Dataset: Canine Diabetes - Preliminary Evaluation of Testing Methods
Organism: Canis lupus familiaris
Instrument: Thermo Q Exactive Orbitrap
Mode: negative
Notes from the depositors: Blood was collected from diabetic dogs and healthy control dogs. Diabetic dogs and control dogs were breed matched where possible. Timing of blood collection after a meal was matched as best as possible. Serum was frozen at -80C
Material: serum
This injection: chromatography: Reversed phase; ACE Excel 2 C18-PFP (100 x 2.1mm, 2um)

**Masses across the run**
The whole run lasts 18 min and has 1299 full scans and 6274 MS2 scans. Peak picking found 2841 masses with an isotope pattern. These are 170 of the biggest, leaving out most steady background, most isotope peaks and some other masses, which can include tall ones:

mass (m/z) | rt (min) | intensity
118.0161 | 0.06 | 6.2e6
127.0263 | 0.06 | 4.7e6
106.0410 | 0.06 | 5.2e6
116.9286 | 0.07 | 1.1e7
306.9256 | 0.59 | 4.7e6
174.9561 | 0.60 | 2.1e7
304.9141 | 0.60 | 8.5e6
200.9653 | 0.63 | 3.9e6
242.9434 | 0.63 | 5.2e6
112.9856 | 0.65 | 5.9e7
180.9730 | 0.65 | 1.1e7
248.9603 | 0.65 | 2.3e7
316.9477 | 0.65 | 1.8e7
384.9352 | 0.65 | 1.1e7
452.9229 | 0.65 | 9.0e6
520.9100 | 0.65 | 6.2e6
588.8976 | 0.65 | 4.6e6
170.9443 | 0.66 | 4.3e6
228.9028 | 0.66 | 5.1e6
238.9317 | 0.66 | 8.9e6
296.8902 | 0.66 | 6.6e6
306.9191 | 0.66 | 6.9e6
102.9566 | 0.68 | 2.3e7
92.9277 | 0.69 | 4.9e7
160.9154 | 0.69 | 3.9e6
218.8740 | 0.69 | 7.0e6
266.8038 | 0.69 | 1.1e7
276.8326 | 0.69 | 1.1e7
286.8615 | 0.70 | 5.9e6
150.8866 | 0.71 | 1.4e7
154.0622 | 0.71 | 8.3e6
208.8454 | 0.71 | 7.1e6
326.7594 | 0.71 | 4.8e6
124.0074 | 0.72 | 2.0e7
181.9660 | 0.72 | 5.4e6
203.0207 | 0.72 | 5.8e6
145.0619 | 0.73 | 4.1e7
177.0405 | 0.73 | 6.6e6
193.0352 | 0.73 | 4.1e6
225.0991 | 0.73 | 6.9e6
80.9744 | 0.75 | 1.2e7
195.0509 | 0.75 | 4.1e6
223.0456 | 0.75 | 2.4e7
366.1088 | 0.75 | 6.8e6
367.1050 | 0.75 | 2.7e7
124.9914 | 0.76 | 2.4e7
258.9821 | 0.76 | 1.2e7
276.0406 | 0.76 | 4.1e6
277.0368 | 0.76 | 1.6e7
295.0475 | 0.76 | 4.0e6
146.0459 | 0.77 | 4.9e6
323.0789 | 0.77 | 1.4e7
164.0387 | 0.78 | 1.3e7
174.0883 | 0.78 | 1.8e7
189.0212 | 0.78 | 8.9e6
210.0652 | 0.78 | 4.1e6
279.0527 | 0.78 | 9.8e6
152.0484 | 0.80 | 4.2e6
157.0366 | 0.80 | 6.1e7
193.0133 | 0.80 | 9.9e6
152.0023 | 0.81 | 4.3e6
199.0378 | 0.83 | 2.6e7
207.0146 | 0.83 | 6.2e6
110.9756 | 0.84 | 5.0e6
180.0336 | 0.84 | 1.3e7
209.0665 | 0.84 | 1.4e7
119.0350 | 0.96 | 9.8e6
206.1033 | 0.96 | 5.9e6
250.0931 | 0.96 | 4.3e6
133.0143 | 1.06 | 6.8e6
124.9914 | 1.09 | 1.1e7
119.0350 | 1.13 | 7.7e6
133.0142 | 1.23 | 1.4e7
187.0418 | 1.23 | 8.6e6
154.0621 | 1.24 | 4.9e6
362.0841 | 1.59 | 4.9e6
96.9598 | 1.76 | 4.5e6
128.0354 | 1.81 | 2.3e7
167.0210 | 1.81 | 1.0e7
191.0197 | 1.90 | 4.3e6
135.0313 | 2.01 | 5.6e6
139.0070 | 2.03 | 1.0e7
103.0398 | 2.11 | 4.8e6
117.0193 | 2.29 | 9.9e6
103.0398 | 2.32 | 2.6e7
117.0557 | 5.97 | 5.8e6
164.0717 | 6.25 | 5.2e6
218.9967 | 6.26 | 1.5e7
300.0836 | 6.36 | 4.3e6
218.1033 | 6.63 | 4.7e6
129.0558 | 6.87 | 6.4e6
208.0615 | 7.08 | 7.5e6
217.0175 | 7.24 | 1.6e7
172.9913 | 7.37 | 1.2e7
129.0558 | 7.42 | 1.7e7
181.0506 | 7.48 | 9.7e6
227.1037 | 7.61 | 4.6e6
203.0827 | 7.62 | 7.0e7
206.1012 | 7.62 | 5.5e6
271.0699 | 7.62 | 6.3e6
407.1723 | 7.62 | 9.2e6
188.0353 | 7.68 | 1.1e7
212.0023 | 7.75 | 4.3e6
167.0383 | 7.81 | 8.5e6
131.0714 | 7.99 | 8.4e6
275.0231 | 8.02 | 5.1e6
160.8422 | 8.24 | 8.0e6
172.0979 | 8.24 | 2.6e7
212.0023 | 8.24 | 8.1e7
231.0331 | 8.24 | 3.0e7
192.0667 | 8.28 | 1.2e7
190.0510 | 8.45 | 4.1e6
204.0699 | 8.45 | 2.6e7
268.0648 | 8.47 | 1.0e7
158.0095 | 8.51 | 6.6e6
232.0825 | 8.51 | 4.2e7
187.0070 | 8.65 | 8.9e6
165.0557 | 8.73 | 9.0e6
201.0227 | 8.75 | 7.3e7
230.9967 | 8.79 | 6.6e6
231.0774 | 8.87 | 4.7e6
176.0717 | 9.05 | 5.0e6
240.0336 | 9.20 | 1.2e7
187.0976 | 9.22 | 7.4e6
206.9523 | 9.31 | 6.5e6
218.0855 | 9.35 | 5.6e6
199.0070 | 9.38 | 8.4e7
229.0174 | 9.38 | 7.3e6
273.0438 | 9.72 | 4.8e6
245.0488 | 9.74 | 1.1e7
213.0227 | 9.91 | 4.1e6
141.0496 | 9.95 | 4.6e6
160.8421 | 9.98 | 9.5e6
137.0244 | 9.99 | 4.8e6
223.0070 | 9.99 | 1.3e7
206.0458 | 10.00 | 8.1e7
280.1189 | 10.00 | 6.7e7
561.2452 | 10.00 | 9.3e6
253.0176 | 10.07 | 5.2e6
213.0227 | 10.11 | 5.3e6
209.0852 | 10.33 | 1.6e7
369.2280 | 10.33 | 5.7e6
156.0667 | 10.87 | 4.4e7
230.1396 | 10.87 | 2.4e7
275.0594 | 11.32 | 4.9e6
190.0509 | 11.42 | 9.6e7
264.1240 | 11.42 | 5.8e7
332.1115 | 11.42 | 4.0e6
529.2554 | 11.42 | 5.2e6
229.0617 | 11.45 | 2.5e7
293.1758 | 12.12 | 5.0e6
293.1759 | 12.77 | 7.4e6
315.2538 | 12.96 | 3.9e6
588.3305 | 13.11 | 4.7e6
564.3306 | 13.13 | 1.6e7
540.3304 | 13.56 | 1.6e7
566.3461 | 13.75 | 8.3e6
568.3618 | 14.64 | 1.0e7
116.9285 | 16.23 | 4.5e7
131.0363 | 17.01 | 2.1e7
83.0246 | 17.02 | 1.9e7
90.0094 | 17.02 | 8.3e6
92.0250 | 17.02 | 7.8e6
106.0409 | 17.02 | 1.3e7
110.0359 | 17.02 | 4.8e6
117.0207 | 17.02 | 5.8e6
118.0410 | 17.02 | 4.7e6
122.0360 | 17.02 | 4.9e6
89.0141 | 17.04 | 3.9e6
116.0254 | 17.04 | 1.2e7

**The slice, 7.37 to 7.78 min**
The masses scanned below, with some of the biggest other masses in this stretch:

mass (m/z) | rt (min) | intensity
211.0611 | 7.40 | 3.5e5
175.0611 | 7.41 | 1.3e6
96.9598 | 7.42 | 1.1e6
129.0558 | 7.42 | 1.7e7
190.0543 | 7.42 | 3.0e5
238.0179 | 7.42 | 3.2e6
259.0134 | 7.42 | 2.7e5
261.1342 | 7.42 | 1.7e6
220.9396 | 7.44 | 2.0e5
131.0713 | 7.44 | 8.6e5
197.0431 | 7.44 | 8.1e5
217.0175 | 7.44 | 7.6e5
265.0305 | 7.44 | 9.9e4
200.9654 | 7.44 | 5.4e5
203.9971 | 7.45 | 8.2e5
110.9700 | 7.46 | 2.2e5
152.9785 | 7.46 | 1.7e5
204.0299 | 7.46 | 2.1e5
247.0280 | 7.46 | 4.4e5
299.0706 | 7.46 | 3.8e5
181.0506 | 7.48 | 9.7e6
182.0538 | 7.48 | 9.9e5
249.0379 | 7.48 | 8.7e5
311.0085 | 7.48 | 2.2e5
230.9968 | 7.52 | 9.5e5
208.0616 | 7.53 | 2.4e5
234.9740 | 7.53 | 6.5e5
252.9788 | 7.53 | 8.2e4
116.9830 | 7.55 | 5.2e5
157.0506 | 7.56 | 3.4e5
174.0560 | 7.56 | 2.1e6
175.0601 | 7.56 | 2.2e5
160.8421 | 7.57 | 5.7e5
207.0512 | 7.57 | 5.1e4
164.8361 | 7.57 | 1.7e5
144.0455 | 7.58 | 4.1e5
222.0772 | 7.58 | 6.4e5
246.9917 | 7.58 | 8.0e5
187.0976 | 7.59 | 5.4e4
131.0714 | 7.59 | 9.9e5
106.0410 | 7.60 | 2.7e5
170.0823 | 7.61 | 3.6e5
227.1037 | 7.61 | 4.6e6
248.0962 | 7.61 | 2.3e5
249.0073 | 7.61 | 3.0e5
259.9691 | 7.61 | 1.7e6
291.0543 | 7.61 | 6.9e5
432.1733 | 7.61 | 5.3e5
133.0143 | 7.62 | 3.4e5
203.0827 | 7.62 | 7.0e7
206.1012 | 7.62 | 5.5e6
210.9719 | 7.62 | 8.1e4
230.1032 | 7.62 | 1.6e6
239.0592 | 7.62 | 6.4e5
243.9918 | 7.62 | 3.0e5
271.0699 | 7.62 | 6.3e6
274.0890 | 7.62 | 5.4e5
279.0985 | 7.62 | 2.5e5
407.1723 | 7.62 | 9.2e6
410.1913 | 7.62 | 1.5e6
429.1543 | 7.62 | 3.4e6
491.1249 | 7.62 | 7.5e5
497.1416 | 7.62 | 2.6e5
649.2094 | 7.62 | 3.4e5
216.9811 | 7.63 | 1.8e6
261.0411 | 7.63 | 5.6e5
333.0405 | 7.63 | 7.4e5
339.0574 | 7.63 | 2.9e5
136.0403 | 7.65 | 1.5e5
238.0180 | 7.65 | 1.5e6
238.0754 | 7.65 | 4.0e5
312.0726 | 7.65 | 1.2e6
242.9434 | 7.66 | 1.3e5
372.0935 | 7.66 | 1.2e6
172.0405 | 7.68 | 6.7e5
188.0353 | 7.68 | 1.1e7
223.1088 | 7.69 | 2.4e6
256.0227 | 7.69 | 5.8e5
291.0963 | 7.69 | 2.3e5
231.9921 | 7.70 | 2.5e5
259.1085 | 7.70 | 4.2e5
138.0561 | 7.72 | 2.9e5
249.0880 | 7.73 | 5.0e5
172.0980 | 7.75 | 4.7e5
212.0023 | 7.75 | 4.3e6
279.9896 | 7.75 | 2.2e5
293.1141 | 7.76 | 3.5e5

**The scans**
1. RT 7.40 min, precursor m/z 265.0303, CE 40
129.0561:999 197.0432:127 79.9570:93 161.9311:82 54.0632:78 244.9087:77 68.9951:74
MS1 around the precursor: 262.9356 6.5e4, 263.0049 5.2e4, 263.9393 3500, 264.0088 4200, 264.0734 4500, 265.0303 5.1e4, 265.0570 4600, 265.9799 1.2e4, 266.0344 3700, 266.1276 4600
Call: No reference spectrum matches. Ranked ion formulas (unconfirmed): C9H14O5PS- 0.10.

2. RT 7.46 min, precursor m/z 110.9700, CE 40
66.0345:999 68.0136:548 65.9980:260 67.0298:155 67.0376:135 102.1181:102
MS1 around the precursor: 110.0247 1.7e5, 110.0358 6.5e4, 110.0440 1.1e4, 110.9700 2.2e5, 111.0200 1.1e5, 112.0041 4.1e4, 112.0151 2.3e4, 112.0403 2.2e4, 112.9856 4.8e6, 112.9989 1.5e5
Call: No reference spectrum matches. No confident formula.

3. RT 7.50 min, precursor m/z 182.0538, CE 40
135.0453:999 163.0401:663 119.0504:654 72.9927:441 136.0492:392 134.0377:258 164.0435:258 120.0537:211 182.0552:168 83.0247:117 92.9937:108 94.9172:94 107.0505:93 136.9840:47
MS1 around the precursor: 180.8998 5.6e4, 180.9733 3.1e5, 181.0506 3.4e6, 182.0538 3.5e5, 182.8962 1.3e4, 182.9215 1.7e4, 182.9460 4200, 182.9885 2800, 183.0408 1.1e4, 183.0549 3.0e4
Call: The ion is C9H9O4-. The selected precursor is its M+1 isotope peak. Estimated probability 0.95.

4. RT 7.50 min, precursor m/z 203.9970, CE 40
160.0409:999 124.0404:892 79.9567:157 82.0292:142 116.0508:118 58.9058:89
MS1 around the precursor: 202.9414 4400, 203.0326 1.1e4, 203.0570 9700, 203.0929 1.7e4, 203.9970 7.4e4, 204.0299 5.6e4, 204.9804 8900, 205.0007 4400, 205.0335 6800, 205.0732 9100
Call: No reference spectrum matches. No confident formula. Losses from the precursor: SO3 to 124.0404.

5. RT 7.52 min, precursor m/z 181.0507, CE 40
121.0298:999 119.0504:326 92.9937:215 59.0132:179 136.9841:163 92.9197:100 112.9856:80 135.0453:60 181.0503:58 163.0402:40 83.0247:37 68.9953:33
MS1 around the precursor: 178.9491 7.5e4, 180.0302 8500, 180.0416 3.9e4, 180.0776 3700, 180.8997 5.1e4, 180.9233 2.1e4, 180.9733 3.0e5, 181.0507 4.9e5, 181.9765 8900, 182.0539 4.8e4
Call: The ion is C9H9O4-. Estimated probability 1.00.
Peaks: 59.0132: C2H3O2-; 119.0504: C8H7O-; 121.0298: C7H5O2-; 135.0453: C8H7O2-; 163.0402: C9H7O3-; 181.0503: C9H9O4- (precursor)

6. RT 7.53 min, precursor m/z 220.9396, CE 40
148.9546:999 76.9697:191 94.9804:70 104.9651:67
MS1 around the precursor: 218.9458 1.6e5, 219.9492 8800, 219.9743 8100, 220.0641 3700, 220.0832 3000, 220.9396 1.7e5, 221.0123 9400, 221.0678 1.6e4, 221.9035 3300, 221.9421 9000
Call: Likely inorganic or metal-containing ion. Estimated probability 0.80.

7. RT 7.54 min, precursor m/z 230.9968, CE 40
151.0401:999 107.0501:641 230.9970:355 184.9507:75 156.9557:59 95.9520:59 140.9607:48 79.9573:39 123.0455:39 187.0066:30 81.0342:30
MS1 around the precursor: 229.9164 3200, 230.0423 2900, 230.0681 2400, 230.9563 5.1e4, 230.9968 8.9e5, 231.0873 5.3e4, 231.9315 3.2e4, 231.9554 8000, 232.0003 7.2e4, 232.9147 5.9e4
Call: [M-H]- of C8H8O6S; a weak lead is 2-[4-(sulfooxy)phenyl]acetic acid, O=C(O)Cc1ccc(OS(=O)(=O)O)cc1 or something close to it. Estimated probability 0.52. Class: Organic sulfuric acids and derivatives.
Structure candidates for C8H8O6S [M-H]-, most likely first: 2-[4-(sulfooxy)phenyl]acetic acid, O=C(O)Cc1ccc(OS(=O)(=O)O)cc1: 0.41; 2-Hydroxyphenylacetic acid sulfate, O=C(O)Cc1ccccc1OS(=O)(=O)O: 0.03; something else: 0.56
Peaks: 107.0501: C7H7O-; 151.0401: C8H7O3-; 230.9970: C8H7O6S- (precursor)

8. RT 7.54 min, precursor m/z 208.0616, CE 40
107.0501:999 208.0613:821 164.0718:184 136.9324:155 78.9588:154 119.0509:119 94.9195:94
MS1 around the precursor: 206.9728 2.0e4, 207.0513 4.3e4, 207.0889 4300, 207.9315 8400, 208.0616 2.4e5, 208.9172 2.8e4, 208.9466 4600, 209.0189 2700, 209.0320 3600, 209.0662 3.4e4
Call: Tentatively N-Formyl-tyrosine, O=CNC(Cc1ccc(O)cc1)C(=O)O (C10H11NO4, [M-H]-). Estimated probability 0.59. Class: Carboxylic acids and derivatives.
Structure candidates for C10H11NO4 [M-H]-, most likely first: N-Formyl-tyrosine, O=CNC(Cc1ccc(O)cc1)C(=O)O: 0.59; formyl (2S)-2-amino-3-(4-hydroxyphenyl)propanoate, NC(Cc1ccc(O)cc1)C(=O)OC=O: 0.03; something else: 0.38
Peaks: 107.0501: C7H7O-; 119.0509: C8H7O-; 164.0718: C9H10NO2-; 208.0613: C10H10NO4- (precursor)

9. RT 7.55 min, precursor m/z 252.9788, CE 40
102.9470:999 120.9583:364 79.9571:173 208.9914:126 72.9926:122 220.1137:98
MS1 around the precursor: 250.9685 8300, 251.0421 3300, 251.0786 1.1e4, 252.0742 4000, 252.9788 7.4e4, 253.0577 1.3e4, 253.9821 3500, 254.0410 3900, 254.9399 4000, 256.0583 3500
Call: Elutes with scan 7, and together they fit one molecule, C8H8O6S, as [M-H]- there and [M+Na-2H]- here. The ion is then C8H6NaO6S-.
Peaks: 72.9926: C2HO3-; 102.9470: NaO3S-

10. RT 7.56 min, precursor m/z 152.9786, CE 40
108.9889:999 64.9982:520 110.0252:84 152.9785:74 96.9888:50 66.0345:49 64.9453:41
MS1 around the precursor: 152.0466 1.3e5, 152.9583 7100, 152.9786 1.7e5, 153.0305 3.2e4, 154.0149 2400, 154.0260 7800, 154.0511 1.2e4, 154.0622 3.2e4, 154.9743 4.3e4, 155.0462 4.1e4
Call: Likely inorganic or metal-containing ion. Estimated probability 0.80.

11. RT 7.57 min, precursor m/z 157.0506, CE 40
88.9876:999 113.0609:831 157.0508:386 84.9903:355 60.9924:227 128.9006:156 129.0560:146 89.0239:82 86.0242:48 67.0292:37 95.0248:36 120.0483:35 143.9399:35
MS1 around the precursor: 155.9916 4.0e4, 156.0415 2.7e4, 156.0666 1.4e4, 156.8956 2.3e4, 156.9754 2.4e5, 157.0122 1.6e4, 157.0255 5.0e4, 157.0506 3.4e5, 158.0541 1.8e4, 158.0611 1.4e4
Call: C7H9O4-; most likely C7H10O4 as [M-H]-. No structure assigned. Estimated probability 0.93.
Peaks: 60.9924: CHO3-; 88.9876: C2HO4-; 89.0239: C3H5O3-; 113.0609: C6H9O2-; 129.0560: C6H9O3-; 157.0508: C7H9O4- (precursor)

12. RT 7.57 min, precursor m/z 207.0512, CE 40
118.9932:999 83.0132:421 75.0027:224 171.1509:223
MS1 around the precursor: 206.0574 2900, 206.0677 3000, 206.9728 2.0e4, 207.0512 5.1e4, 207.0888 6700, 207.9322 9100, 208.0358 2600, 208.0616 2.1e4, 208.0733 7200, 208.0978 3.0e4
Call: Ion formula probably C7H11O7-. Some main peaks are unassigned, so the spectrum may be mixed.

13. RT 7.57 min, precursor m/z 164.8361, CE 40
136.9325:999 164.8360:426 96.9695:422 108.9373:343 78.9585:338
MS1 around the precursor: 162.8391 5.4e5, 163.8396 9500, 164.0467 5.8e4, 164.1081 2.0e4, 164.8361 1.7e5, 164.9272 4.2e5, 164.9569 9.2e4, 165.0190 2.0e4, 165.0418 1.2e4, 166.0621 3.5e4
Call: Likely inorganic or metal-containing ion. Estimated probability 0.80. The spectrum may be mixed.

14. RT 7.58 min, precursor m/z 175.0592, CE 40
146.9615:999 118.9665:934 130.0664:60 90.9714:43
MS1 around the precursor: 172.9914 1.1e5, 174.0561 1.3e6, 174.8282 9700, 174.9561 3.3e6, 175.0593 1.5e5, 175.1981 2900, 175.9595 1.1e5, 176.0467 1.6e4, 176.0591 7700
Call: The ion is C10H8NO2-. The selected precursor is its M+1 isotope peak. The spectrum may be mixed.

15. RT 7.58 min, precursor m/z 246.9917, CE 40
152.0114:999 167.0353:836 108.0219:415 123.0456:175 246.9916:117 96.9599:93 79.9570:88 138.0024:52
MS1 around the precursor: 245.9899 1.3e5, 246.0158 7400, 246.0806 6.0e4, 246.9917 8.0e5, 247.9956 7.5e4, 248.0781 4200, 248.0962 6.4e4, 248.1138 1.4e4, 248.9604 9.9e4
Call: C8H7O7S-; most likely C8H8O7S as [M-H]-. No structure assigned. Estimated probability 0.99.
Structure candidates for C8H8O7S [M-H]-, most likely first: vanillic acid sulfateacid lactone, COc1cc(C(=O)O)ccc1OS(=O)(=O)O: 0.19; 4-methoxy-3-(sulfooxy)benzoic acid, COc1ccc(C(=O)O)cc1OS(=O)(=O)O: 0.16; something else: 0.65
Peaks: 96.9599: HO4S-; 108.0219: C6H4O2-•; 123.0456: C7H7O2-; 152.0114: C7H4O4-•; 167.0353: C8H7O4-; 246.9916: C8H7O7S- (precursor)

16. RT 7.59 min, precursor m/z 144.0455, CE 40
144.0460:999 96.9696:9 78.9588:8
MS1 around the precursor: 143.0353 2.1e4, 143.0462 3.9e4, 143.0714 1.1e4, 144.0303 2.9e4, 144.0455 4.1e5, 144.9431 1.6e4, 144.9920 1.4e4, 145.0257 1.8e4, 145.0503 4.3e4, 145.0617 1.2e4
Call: Ion formula probably C9H6NO-. This scan alone may not settle the call.

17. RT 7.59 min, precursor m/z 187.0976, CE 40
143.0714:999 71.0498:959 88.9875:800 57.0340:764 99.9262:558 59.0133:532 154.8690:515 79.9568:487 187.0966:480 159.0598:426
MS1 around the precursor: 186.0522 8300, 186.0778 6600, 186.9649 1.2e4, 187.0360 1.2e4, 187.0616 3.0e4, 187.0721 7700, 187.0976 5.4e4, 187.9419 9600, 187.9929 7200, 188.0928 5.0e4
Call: The ion is C9H15O4-. Estimated probability 0.96.
Peaks: 57.0340: C3H5O-; 59.0133: C2H3O2-; 71.0498: C4H7O-; 88.9875: C2HO4-; 143.0714: C7H11O3-; 187.0966: C9H15O4- (precursor)

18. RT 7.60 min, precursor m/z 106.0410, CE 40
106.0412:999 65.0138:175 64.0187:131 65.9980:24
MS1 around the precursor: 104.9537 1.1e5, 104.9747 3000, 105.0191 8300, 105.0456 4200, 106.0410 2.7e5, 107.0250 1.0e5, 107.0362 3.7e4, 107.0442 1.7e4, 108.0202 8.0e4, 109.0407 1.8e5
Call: C5H4N3-; most likely C5H5N3 as [M-H]-. No structure assigned. Estimated probability 0.95.
Peaks: 64.0187: C4H2N-; 65.0138: C3HN2-; 106.0412: C5H4N3- (precursor)

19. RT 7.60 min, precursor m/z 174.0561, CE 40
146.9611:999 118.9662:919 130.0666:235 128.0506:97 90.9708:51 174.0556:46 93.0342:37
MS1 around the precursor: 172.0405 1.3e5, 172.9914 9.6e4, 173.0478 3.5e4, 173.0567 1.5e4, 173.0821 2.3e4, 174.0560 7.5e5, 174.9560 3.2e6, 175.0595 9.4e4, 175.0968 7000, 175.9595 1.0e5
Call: The ion is C10H8NO2-. Some main peaks are unassigned, so the spectrum may be mixed.

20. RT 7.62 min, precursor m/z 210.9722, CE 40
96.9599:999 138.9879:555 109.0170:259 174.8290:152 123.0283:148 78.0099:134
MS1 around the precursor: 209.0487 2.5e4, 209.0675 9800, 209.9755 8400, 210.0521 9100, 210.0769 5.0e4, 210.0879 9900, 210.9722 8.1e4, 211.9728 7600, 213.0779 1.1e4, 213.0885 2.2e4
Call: Likely inorganic or metal-containing ion. Estimated probability 0.65.

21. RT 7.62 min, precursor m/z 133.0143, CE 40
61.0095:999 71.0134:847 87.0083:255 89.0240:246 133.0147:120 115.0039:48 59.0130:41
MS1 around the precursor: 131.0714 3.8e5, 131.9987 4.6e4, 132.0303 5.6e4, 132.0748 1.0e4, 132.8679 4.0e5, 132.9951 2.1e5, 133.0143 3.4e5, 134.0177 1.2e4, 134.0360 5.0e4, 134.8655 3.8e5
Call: The ion is C4H5O5-. Estimated probability 1.00. The spectrum may be mixed.
Peaks: 59.0130: C2H3O2-; 71.0134: C3H3O2-; 87.0083: C3H3O3-; 89.0240: C3H5O3-; 115.0039: C4H3O4-; 133.0147: C4H5O5- (precursor)

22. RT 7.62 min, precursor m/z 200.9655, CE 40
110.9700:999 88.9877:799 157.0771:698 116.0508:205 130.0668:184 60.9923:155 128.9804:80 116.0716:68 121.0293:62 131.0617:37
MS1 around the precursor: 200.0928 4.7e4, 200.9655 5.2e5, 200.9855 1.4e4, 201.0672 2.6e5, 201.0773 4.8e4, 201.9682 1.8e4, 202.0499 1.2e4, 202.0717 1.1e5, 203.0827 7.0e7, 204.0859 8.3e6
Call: Likely inorganic or metal-containing ion. This scan alone may not settle the call. Estimated probability 0.78.

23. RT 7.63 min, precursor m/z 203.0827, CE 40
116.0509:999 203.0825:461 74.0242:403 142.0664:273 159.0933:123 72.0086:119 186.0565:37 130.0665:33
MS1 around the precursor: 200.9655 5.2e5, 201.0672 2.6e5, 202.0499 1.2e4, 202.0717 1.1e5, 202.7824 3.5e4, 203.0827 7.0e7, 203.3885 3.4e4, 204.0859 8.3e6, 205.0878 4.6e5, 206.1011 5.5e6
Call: [M-H]- of Tryptophan (C11H12N2O2); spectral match. NC(Cc1c[nH]c2ccccc12)C(=O)O.
Peaks: 72.0086: C2H2NO2-; 74.0242: C2H4NO2- glycinate; 116.0509: C8H6N- (*c1c[nH]c2ccccc12); 130.0665: C9H8N- (*Cc1c[nH]c2ccccc12); 142.0664: C10H8N-; 159.0933: C10H11N2-; 186.0565: C11H8NO2-; 203.0825: C11H11N2O2- (precursor)

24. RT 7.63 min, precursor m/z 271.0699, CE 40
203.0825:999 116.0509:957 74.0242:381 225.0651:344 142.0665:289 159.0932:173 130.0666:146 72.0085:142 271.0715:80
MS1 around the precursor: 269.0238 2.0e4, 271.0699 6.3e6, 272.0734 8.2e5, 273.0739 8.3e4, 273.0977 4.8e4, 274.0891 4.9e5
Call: Comes out with scan 23, and together they fit one molecule, C11H12N2O2, as [M-H]- there and [M-H+HCOONa]- here. That would make the ion C12H12N2NaO4-.
Peaks: 72.0085: C2H2NO2-; 74.0242: C2H4NO2-; 116.0509: C8H6N-; 130.0666: C9H8N-; 142.0665: C10H8N-; 159.0932: C10H11N2-; 203.0825: C11H11N2O2-; 225.0651: C11H10N2NaO2-; 271.0715: C12H12N2NaO4- (precursor)

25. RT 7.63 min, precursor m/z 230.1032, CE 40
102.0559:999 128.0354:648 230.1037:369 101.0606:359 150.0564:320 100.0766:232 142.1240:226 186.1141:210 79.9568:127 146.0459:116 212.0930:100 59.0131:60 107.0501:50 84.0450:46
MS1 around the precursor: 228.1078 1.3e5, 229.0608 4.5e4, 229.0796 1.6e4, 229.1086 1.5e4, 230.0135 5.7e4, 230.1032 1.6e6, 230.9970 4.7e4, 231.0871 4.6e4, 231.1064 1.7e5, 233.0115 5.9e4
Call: C10H16NO5-; most likely C10H17NO5 as [M-H]-. No structure assigned. Estimated probability 0.99.
Structure candidates for C10H17NO5 [M-H]-, most likely first: CC(C)CC(=O)NC(CCC(=O)O)C(=O)O: 0.25; Glu-C5:0, CCCCC(=O)NC(CCC(=O)O)C(=O)O (in silico): 0.09; 2-(2-methylbutanoylamino)pentanedioic acid, CCC(C)C(=O)NC(CCC(=O)O)C(=O)O: 0.05; something else: 0.61
Peaks: 59.0131: C2H3O2-; 84.0450: C4H6NO-; 100.0766: C5H10NO-; 101.0606: C5H9O2-; 102.0559: C4H8NO2-; 107.0501: C7H7O-; 128.0354: C5H6NO3-; 142.1240: C8H16NO-; 146.0459: C5H8NO4-; 150.0564: C8H8NO2-; 186.1141: C9H16NO3-; 212.0930: C10H14NO4-; 230.1037: C10H16NO5- (precursor)

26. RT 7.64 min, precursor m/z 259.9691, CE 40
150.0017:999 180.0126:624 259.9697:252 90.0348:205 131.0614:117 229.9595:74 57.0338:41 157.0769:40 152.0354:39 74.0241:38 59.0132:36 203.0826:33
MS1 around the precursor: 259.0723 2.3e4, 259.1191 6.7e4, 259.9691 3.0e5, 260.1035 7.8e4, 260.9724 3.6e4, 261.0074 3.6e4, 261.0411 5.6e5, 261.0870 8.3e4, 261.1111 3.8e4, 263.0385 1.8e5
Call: Ion formula probably C8H6NO5S2-. Estimated probability 0.61.
Peaks: 90.0348: C6H4N-; 150.0017: C7H4NOS-; 180.0126: C8H6NO2S-; 229.9595: C7H4NO4S2-; 259.9697: C8H6NO5S2- (precursor)

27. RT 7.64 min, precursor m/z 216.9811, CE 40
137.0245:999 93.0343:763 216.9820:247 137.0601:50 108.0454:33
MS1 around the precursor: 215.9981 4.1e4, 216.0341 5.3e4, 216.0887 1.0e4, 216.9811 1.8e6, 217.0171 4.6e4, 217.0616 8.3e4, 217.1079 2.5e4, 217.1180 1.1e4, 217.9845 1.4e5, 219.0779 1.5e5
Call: Ion formula probably C7H5O6S-. Estimated probability 0.80.
Structure candidates for C7H6O6S [M-H]-, most likely first: 4-Hydroxybenzoic acid sulfate, O=C(O)c1ccc(OS(=O)(=O)O)cc1: 0.11; 3-Hydroxybenzoic acid sulfate, O=C(O)c1cccc(OS(=O)(=O)O)c1: 0.10; something else: 0.79
Peaks: 93.0343: C6H5O-; 137.0245: C7H5O3-; 216.9820: C7H5O6S- (precursor)

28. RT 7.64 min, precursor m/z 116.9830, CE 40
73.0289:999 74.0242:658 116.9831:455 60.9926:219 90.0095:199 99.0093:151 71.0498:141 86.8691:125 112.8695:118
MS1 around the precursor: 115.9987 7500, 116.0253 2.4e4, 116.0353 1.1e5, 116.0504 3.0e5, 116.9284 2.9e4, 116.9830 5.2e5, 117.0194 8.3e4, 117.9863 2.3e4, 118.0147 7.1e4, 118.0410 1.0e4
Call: Ion formula probably C3HO5-. Some main peaks are unassigned, so the spectrum may be mixed.

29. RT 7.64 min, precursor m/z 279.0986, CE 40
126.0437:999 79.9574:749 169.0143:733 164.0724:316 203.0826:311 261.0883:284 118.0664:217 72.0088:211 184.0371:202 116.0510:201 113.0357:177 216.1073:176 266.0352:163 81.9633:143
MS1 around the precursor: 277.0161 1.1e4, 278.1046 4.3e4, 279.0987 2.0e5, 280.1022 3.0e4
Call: C13H15N2O5-; most likely C13H16N2O5 as [M-H]-. No structure assigned. Estimated probability 0.76. Class: Carboxylic acids and derivatives.
Structure candidates for C13H16N2O5 [M-H]-, most likely first: Asp-Phe, NC(CC(=O)O)C(=O)NC(Cc1ccccc1)C(=O)O: 0.39; something else: 0.61
Peaks: 72.0088: C2H2NO2-; 113.0357: C4H5N2O2-; 116.0510: C8H6N-; 118.0664: C8H8N-; 126.0437: C5H6N2O2-•; 164.0724: C9H10NO2-; 169.0143: C7H5O5-; 184.0371: C8H8O5-•; 203.0826: C11H11N2O2-; 261.0883: C13H13N2O4-

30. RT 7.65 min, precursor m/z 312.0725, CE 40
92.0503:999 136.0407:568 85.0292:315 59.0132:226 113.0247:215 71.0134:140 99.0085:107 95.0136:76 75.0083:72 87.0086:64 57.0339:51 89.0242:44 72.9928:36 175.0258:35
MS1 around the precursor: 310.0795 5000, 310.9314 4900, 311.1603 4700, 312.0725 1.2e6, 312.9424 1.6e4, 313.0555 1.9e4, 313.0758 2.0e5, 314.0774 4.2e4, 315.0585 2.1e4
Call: C13H14NO8-; most likely C13H15NO8 as [M-H]-. No structure assigned. Estimated probability 0.99. Class: Organooxygen compounds.
Peaks: 57.0339: C3H5O-; 59.0132: C2H3O2-; 71.0134: C3H3O2-; 75.0083: C2H3O3-; 85.0292: C4H5O2-; 87.0086: C3H3O3-; 89.0242: C3H5O3-; 92.0503: C6H6N-; 95.0136: C5H3O2-; 99.0085: C4H3O3-; 113.0247: C5H5O3-; 136.0407: C7H6NO2-

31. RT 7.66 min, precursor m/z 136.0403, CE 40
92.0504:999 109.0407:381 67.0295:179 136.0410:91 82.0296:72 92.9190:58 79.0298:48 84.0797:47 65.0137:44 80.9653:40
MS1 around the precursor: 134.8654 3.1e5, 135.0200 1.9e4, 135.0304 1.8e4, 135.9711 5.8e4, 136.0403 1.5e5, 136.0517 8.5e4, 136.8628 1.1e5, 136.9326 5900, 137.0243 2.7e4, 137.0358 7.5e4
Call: Elutes with scan 30, whose fragments include this mass, so it may be a piece formed before the scan. From this scan alone: C7H6NO2-; most likely C7H7NO2 as [M-H]-. No structure assigned. Estimated probability 0.98.
Structure candidates for C7H7NO2 [M-H]-, most likely first: 2-Aminobenzoic acid, Nc1ccccc1C(=O)O: 0.22; phenylcarbamic acid, O=C(O)Nc1ccccc1: 0.06; 4-aminobenzoic acid, Nc1ccc(C(=O)O)cc1: 0.04; 3-Pyridylacetic acid, O=C(O)Cc1cccnc1: 0.04; something else: 0.64
Peaks: 82.0296: C4H4NO-; 92.0504: C6H6N-; 136.0410: C7H6NO2- (precursor)

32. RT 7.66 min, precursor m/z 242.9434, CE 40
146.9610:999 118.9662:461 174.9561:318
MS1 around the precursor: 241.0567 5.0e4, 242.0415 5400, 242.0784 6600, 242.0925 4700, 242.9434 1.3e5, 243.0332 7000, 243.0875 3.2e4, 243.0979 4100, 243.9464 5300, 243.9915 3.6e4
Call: Likely inorganic or metal-containing ion. Estimated probability 0.80.

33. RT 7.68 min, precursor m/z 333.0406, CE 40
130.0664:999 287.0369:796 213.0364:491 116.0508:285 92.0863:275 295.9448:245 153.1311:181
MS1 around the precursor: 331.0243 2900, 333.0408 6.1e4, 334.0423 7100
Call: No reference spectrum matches. No confident formula.

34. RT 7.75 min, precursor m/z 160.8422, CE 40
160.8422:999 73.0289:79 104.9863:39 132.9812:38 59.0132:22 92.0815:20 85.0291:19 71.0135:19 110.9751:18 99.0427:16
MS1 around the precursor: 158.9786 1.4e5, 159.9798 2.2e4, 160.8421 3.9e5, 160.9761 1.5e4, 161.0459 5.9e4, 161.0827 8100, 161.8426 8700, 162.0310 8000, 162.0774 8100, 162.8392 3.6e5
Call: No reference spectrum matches. No confident formula.

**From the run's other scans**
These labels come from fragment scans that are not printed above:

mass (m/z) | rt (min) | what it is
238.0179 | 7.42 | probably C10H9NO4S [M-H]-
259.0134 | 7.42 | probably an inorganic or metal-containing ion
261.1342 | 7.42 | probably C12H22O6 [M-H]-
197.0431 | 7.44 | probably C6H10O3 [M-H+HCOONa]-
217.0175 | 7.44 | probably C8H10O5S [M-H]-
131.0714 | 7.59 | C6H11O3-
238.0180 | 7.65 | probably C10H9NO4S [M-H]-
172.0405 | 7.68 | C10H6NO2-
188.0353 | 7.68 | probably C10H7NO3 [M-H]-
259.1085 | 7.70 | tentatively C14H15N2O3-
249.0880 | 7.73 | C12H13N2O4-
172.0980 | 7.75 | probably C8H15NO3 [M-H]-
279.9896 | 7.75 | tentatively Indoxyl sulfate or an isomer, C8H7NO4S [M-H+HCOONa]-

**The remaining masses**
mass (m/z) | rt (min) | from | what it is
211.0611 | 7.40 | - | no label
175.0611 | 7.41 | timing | probably [M+HCOO]- of the molecule that gives 197.0431 (C6H10O3)
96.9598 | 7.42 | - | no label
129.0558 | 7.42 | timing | probably [M-H]- of the molecule that gives 197.0431 (C6H10O3)
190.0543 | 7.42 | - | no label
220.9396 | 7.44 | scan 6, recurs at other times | probably an inorganic or metal-containing ion (perhaps background, or a peak's tail)
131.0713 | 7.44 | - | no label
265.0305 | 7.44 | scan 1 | no label
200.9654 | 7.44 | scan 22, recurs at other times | probably an inorganic or metal-containing ion (perhaps background, or a peak's tail)
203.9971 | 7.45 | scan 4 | no label
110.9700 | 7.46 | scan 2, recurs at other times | no label (perhaps background, or a peak's tail)
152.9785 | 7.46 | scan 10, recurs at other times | probably an inorganic or metal-containing ion (perhaps background, or a peak's tail)
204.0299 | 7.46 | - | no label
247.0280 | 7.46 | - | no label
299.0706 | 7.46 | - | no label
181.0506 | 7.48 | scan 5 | C9H9O4-
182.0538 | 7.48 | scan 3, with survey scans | probably an isotope peak of 181.0506
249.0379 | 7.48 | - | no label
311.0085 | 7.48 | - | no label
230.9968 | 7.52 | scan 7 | tentatively 2-[4-(sulfooxy)phenyl]acetic acid or an isomer, C8H8O6S [M-H]-
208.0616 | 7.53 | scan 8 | tentatively N-Formyl-tyrosine, C10H11NO4 [M-H]-
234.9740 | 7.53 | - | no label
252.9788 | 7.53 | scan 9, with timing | probably [M+Na-2H]- of the molecule that gives 230.9968 (tentatively 2-[4-(sulfooxy)phenyl]acetic acid or an isomer)
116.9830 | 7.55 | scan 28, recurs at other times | tentatively C3HO5- (the spectrum may be mixed) (perhaps background, or a peak's tail)
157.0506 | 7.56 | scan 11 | probably C7H10O4 [M-H]-
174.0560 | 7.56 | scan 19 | probably C10H8NO2- (the spectrum may be mixed)
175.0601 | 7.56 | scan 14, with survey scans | probably an isotope peak of 174.0560
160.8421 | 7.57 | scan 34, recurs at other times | no label (perhaps background, or a peak's tail)
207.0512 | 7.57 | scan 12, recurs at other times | tentatively C7H11O7- (the spectrum may be mixed) (perhaps background, or a peak's tail)
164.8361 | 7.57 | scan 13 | probably an inorganic or metal-containing ion
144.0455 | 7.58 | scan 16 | tentatively C9H6NO-
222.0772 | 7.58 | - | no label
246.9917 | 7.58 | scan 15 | probably C8H8O7S [M-H]-
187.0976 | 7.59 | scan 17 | C9H15O4-
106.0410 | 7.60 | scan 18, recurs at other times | probably C5H5N3 [M-H]- (perhaps background, or a peak's tail)
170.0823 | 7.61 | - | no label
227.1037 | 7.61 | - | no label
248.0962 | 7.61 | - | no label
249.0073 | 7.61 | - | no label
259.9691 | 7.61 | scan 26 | tentatively C8H6NO5S2-
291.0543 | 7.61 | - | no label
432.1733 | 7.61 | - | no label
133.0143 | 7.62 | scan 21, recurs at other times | C4H5O5- (the spectrum may be mixed) (perhaps background, or a peak's tail)
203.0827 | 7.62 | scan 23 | putatively Tryptophan, C11H12N2O2 [M-H]-
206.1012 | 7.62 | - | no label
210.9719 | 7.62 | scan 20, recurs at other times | probably an inorganic or metal-containing ion (perhaps background, or a peak's tail)
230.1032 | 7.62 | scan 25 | probably C10H17NO5 [M-H]-
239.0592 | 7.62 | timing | probably [M+Cl]- of the molecule that gives 203.0827 (putatively Tryptophan)
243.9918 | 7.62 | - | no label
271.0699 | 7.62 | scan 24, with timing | probably [M-H+HCOONa]- of the molecule that gives 203.0827 (putatively Tryptophan)
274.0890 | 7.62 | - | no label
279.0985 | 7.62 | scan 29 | probably C13H16N2O5 [M-H]-
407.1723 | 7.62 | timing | probably [2M-H]- of the molecule that gives 203.0827 (putatively Tryptophan)
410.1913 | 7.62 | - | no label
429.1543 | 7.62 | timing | probably [2M+Na-2H]- of the molecule that gives 203.0827 (putatively Tryptophan)
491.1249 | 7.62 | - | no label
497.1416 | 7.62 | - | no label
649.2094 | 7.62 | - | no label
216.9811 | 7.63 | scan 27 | tentatively C7H5O6S-
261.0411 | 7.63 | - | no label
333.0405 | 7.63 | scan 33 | no label
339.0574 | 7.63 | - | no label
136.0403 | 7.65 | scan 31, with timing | C7H6NO2-, probably an in-source fragment of the molecule that gives 312.0726 (C13H15NO8)
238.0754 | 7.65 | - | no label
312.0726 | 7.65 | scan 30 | probably C13H15NO8 [M-H]-
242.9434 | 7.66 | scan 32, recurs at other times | probably an inorganic or metal-containing ion (perhaps background, or a peak's tail)
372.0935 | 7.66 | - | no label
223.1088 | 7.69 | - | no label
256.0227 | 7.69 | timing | probably [M-H+HCOONa]- of the molecule that gives 188.0353 (C10H7NO3)
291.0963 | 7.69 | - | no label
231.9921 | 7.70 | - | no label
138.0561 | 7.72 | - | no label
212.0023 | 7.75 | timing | probably [M-H]- of the molecule that gives 279.9896 (tentatively Indoxyl sulfate or an isomer)
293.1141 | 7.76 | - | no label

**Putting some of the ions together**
- At 7.44 min, 3 masses probably come from one molecule, C6H10O3: 197.0431 [M-H+HCOONa]-, 129.0558 [M-H]- and 175.0611 [M+HCOO]-.
- At 7.52 min, 2 masses probably come from one molecule, tentatively 2-[4-(sulfooxy)phenyl]acetic acid or an isomer (C8H8O6S): 230.9968 [M-H]- and 252.9788 [M+Na-2H]-.
- At 7.62 min, 5 masses probably come from one molecule, putatively Tryptophan (C11H12N2O2): 203.0827 [M-H]-, 239.0592 [M+Cl]-, 271.0699 [M-H+HCOONa]-, 407.1723 [2M-H]- and 429.1543 [2M+Na-2H]-.
- At 7.65 min, 2 masses probably come from one molecule, C13H15NO8: 312.0726 [M-H]- and 136.0403 fragment.
- At 7.68 min, 2 masses probably come from one molecule, C10H7NO3: 188.0353 [M-H]- and 256.0227 [M-H+HCOONa]-.
- At 7.75 min, 2 masses probably come from one molecule, tentatively Indoxyl sulfate or an isomer (C8H7NO4S): 279.9896 [M-H+HCOONa]- and 212.0023 [M-H]-.